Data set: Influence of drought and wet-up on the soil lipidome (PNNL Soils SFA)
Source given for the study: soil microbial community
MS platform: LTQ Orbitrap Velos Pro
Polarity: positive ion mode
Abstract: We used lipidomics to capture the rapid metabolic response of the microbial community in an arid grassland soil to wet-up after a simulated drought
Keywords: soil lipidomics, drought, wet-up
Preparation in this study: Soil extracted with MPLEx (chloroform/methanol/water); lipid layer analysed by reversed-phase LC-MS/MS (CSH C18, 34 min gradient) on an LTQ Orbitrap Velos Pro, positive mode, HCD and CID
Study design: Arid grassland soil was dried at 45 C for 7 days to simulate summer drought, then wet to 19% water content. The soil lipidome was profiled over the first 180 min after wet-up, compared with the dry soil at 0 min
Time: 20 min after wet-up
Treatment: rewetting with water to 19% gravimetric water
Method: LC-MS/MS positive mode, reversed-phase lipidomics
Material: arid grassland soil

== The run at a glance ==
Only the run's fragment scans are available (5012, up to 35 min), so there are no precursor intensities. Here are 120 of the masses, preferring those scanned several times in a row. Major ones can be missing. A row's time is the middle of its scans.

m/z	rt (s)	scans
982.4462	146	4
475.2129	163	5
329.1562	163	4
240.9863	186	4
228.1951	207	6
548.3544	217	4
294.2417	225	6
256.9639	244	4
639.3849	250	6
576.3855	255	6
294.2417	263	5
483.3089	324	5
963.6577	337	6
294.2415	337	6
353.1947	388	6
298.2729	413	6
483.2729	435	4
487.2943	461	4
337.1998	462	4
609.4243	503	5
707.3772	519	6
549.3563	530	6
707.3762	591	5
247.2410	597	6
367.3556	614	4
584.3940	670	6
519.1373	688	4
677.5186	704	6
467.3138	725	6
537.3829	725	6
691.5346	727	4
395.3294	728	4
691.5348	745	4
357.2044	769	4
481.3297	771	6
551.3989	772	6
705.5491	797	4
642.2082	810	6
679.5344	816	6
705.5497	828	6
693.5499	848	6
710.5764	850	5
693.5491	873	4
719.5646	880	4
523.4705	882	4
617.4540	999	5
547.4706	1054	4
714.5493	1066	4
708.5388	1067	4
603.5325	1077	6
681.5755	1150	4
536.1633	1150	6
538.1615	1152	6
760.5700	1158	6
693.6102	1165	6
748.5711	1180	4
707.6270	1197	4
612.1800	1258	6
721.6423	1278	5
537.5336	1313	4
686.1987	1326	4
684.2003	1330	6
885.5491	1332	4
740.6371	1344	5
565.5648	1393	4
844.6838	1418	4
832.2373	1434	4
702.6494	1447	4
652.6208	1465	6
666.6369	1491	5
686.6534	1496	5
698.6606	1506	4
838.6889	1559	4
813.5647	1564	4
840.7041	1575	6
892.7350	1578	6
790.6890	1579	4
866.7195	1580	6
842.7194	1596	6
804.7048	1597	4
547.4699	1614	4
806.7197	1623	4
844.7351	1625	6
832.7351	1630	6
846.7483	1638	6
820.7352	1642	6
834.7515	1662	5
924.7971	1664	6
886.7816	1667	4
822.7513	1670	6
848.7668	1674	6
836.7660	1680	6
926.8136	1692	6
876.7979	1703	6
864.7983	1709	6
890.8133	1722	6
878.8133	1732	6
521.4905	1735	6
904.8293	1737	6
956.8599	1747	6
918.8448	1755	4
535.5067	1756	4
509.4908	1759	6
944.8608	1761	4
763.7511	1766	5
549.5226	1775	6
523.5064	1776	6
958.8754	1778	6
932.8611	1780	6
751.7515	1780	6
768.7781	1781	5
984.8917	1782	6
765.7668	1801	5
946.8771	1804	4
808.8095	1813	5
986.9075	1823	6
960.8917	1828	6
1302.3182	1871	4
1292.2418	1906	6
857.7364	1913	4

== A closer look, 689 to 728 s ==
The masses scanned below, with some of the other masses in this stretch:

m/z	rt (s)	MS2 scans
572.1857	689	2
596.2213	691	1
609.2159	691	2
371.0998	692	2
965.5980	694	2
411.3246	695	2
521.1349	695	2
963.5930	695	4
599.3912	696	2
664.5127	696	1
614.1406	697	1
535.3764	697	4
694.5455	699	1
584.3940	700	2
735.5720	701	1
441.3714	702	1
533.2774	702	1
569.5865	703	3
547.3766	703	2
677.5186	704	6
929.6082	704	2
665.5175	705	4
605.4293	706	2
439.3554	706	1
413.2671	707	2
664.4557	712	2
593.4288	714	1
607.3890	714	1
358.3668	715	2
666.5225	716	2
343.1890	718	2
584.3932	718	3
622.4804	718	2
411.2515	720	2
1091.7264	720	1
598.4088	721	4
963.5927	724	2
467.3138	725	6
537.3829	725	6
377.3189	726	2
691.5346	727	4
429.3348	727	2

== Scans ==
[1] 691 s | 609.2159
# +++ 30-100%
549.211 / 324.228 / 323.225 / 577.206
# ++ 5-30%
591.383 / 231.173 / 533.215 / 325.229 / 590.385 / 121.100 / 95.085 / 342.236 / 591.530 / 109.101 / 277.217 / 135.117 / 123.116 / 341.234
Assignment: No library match. No formula scored well. Small ions: 135.117 C10H15+, 123.116 C9H15+, 121.100 C9H13+, 109.101 C8H13+, 95.085 C7H11+.

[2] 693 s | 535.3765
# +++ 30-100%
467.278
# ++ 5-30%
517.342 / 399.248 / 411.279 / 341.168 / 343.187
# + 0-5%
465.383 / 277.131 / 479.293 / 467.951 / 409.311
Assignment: Best ion formula, uncertain: C35H51O4+. A better scan would help confirm this. Some main peaks are unassigned, so the spectrum may be mixed.

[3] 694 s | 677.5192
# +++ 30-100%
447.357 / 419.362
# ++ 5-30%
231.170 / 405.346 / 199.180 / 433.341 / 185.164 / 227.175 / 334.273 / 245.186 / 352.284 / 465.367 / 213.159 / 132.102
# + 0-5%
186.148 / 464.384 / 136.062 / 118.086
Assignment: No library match. Candidate ion formulas, none certain: C36H74N2O7P+, score 0.22; C38H69N4O6+, score 0.11. Small ions: 132.102 C6H14NO2+.

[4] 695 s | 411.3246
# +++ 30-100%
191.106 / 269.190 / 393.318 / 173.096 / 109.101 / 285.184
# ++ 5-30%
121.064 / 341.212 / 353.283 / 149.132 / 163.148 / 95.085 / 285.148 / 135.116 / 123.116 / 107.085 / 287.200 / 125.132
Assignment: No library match. No formula scored well. Small ions: 163.148 C12H19+, 149.132 C11H17+, 135.116 C10H15+, 125.132 C9H17+, 123.116 C9H15+, 121.064 C8H9O+, 109.101 C8H13+, 107.085 C8H11+, 95.085 C7H11+.

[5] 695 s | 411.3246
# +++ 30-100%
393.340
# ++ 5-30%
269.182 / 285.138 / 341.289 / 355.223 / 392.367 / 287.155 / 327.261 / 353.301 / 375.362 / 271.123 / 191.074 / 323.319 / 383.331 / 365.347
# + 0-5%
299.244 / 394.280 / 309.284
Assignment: Best ion formula, uncertain: C28H43O2+. A better scan would help confirm this. Some main peaks are unassigned, so the spectrum may be mixed.

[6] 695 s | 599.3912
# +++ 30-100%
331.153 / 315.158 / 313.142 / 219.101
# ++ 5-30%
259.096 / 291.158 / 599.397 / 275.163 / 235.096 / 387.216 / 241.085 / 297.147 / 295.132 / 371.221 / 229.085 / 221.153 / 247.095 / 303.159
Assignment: Best ion formula, uncertain: C36H55O7+. This ion alone may not settle the call. (p = 0.64).
Peak assignments:
- 599.397 precursor
- 387.216 C23H31O5+
- 371.221 C23H31O4+
- 331.153 C19H23O5+
- 315.158 C19H23O4+
- 313.142 C19H21O4+
- 303.159 C18H23O4+
- 297.147 C19H21O3+
- 295.132 C19H19O3+
- 291.158 C17H23O4+
- 275.163 C17H23O3+
- 259.096 C15H15O4+
- 247.095 C14H15O4+
- 241.085 C15H13O3+
- 235.096 C13H15O4+
- 229.085 C14H13O3+
- 221.153 C14H21O2+
- 219.101 C13H15O3+

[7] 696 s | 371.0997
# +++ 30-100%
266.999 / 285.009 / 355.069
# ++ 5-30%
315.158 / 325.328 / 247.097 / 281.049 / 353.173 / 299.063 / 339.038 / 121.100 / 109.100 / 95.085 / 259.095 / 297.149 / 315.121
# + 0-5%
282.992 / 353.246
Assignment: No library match. No formula scored well. Small ions: 121.100 C9H13+, 109.100 C8H13+, 95.085 C7H11+.

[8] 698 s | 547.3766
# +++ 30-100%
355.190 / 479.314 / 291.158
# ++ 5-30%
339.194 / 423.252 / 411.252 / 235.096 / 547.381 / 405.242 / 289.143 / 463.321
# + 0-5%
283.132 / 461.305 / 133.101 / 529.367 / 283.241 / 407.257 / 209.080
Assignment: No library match. Candidate ion formulas, none certain: C36H51O4+, score 0.90. Assuming C36H51O4+: fragment formulas: 529.367 C36H49O3+, 479.314 C31H43O4+, 463.321 C31H43O3+, 461.305 C31H41O3+, 423.252 C27H35O4+, 411.252 C26H35O4+, 405.242 C27H33O3+, 355.190 C22H27O4+, 339.194 C22H27O3+, 291.158 C17H23O4+, 289.143 C17H21O4+, 283.132 C18H19O3+, 235.096 C13H15O4+, 133.101 C10H13+. Mass differences fit C5H8 to 479.314.

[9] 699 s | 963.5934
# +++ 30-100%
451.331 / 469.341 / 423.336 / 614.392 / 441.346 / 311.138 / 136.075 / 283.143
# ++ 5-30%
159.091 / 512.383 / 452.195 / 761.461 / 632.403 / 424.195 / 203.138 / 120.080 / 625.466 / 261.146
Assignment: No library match. No formula scored well. Small ions: 159.091 C10H11N2+, 136.075 C8H10NO+, 120.080 C8H10N+. Possible markers: 159.091 (tryptophan immonium), 136.075 (tyrosine immonium).

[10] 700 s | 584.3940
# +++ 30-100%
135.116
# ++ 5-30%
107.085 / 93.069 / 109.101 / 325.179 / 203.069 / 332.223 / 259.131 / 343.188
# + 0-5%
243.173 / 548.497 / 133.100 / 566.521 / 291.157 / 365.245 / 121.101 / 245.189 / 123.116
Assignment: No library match. Candidate ion formulas, none certain: C35H54NO6+, score 0.22. Small ions: 135.116 C10H15+, 109.101 C8H13+, 107.085 C8H11+, 93.069 C7H9+.

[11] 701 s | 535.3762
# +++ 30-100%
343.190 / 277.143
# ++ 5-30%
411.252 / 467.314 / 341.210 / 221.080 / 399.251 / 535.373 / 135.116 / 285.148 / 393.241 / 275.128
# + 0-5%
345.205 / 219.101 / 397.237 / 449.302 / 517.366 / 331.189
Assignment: Best ion formula, uncertain: C35H51O4+. (p = 0.76). Class: Prenol lipids.
Peak assignments:
- 535.373 precursor
- 467.314 C30H43O4+ loss of C5H8
- 411.252 C26H35O4+
- 399.251 C25H35O4+
- 397.237 C25H33O4+
- 393.241 C26H33O3+
- 345.205 C21H29O4+
- 343.190 C21H27O4+
- 341.210 C22H29O3+
- 285.148 C18H21O3+
- 277.143 C16H21O4+
- 275.128 C16H19O4+
- 221.080 C12H13O4+
- 219.101 C13H15O3+
- 135.116 C10H15+

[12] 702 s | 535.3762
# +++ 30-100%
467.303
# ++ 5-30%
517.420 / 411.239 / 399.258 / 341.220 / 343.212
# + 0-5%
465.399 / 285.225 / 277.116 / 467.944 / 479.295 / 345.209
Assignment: Best ion formula, uncertain: C35H51O4+. A better scan would help confirm this. Some main peaks are unassigned, so the spectrum may be mixed.

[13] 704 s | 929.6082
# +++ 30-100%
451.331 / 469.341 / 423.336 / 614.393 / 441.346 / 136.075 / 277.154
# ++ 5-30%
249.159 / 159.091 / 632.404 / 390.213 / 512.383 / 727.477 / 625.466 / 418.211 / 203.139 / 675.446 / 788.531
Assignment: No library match. No formula scored well. Small ions: 159.091 C10H11N2+, 136.075 C8H10NO+. Possible markers: 159.091 (tryptophan immonium), 136.075 (tyrosine immonium).

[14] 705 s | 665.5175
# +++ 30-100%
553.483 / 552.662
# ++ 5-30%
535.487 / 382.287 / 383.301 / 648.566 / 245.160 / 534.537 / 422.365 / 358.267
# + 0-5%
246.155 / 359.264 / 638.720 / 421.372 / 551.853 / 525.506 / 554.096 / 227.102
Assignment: Likely formula C37H68N4O6 ([M+H]+, ion C37H69N4O6+). (p = 0.84). Class: Peptidomimetics. A better scan would help confirm this.
Peak assignments:
- 383.301 C20H39N4O3+
- 359.264 C17H35N4O4+
- 358.267 C18H36N3O4+
- 245.160 C10H21N4O3+

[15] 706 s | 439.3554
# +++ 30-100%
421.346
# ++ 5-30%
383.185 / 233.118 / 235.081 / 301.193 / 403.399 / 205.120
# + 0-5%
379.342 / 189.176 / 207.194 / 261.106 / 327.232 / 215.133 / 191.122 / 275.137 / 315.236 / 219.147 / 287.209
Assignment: Best ion formula, uncertain: C30H47O2+. (p = 0.86).
Peak assignments:
- 421.346 C30H45O+ loss of H2O
- 327.232 C22H31O2+

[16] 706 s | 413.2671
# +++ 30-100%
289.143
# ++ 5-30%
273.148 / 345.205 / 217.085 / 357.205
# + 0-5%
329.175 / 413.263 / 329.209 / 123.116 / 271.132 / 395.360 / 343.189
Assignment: Ion formula C26H37O4+; adduct and structure open. (p = 0.95).
Peak assignments:
- 413.263 precursor
- 357.205 C22H29O4+ loss of C4H8
- 345.205 C21H29O4+ loss of C5H8
- 289.143 C17H21O4+
- 273.148 C17H21O3+
- 217.085 C13H13O3+

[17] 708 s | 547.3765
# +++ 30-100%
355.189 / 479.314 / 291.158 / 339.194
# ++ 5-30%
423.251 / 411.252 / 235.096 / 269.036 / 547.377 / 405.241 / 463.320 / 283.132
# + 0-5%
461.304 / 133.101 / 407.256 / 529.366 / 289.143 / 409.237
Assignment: Level 4: C36H51O4+.
Peak assignments:
- 547.377 precursor
- 479.314 C31H43O4+ loss of C5H8
- 463.320 C31H43O3+ loss of C5H8O
- 461.304 C31H41O3+ loss of C5H10O
- 423.251 C27H35O4+
- 411.252 C26H35O4+
- 405.241 C27H33O3+
- 355.189 C22H27O4+
- 339.194 C22H27O3+
- 291.158 C17H23O4+
- 283.132 C18H19O3+
- 235.096 C13H15O4+
- 133.101 C10H13+

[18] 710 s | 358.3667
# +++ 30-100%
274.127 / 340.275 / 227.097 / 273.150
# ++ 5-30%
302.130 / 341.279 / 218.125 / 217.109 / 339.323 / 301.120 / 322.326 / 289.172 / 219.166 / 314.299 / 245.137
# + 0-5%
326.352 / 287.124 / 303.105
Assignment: Best ion formula, uncertain: C22H48NO2+.

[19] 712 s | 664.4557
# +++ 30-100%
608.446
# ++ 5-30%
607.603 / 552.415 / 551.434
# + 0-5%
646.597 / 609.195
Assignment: Best ion formula, uncertain: C42H64O4P+. What was isolated is the M+1 isotope of that ion.

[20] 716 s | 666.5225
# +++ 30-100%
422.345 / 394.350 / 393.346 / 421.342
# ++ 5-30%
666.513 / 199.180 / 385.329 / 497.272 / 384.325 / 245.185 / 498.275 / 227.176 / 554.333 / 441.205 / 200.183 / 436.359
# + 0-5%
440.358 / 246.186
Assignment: Best ion formula, uncertain: C37H69N4O6+. What was isolated is the M+1 isotope of that ion. (p = 0.57)

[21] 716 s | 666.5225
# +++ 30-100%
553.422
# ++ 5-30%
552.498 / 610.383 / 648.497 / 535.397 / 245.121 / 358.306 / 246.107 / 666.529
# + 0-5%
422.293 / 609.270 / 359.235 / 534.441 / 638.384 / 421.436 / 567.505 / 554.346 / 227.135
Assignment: Best ion formula, uncertain: C37H69N4O6+. What was isolated is the M+1 isotope of that ion. (p = 0.60)

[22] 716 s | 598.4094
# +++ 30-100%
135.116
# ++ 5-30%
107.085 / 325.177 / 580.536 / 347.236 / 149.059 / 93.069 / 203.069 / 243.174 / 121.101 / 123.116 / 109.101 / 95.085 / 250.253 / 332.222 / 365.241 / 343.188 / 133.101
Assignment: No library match. No formula scored well. Small ions: 135.116 C10H15+, 133.101 C10H13+, 123.116 C9H15+, 121.101 C9H13+, 109.101 C8H13+, 107.085 C8H11+, 95.085 C7H11+, 93.069 C7H9+.

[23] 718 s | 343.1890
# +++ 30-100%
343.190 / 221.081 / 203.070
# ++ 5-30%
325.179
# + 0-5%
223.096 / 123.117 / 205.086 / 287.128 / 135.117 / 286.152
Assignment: Ion formula C21H27O4+; adduct and structure open. May be an in-source fragment. (p = 1.00).
Peak assignments:
- 343.190 precursor
- 325.179 C21H25O3+ loss of H2O
- 223.096 C12H15O4+
- 221.081 C12H13O4+
- 203.070 C12H11O3+
- 123.117 C9H15+

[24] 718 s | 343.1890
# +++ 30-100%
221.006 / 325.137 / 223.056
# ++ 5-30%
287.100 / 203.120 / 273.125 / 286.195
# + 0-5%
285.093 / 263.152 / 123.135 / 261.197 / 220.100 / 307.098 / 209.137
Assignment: Ion formula C21H27O4+; adduct and structure open. A better scan would help confirm this. Some main peaks are unassigned, so the spectrum may be mixed.

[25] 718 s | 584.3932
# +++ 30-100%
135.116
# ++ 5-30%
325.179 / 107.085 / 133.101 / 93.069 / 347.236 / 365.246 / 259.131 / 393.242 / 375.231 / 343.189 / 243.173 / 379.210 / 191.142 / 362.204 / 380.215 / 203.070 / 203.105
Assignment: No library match. No formula scored well. Small ions: 135.116 C10H15+, 133.101 C10H13+, 107.085 C8H11+, 93.069 C7H9+.

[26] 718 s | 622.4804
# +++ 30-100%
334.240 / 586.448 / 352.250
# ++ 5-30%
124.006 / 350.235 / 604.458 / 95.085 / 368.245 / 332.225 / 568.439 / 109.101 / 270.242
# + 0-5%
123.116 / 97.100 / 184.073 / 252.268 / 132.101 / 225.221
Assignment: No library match. No formula scored well. Small ions: 109.101 C8H13+, 95.085 C7H11+.

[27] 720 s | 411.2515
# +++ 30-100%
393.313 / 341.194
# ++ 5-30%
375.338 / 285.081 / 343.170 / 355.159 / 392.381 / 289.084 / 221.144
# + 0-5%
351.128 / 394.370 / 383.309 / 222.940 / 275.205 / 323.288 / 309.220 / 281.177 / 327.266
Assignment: Ion formula C26H35O4+; adduct and structure open. A better scan would help confirm this. Some main peaks are unassigned, so the spectrum may be mixed.

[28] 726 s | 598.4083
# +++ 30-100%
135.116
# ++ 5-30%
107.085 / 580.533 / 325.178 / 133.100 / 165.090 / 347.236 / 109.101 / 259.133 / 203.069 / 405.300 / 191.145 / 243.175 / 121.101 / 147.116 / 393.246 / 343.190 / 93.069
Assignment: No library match. Candidate ion formulas, none certain: C36H56NO6+, score 0.71. Assuming C36H56NO6+: fragment formulas: 405.300 C25H41O4+, 347.236 C25H31O+, 343.190 C21H27O4+, 325.178 C21H25O3+, 259.133 C16H19O3+, 203.069 C12H11O3+, 165.090 C10H13O2+, 147.116 C11H15+, 135.116 C10H15+, 133.100 C10H13+, 121.101 C9H13+, 109.101 C8H13+, 107.085 C8H11+, 93.069 C7H9+.

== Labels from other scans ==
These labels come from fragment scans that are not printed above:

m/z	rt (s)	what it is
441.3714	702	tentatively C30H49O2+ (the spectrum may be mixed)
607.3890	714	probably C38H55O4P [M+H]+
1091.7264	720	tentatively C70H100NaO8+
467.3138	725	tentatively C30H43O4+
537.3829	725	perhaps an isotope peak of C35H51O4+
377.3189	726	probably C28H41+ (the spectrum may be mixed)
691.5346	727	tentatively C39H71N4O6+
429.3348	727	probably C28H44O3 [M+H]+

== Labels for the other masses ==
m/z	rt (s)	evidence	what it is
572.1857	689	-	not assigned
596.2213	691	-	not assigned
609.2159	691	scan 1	not assigned
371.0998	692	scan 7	not assigned
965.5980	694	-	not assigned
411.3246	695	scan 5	tentatively C28H43O2+ (the spectrum may be mixed)
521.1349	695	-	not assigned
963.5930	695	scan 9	not assigned
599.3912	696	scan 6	tentatively C36H55O7+
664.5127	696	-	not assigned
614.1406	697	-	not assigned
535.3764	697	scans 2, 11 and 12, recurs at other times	tentatively C35H51O4+ (the spectrum may be mixed) (perhaps background, or a peak's tail)
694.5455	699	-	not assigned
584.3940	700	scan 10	not assigned
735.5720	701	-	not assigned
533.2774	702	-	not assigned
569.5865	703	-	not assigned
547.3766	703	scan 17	C36H51O4+
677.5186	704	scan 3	not assigned
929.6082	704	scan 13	not assigned
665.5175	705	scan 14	probably C37H68N4O6 [M+H]+
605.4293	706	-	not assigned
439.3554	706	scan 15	tentatively C30H47O2+
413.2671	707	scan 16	C26H37O4+
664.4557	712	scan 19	perhaps an isotope peak of C42H64O4P+
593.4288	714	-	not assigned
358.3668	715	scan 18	tentatively C22H48NO2+
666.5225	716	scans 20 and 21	perhaps an isotope peak of C37H69N4O6+
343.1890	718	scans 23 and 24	C21H27O4+
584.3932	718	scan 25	not assigned
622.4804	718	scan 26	not assigned
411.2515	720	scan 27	probably C26H35O4+ (the spectrum may be mixed)
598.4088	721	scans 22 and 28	not assigned
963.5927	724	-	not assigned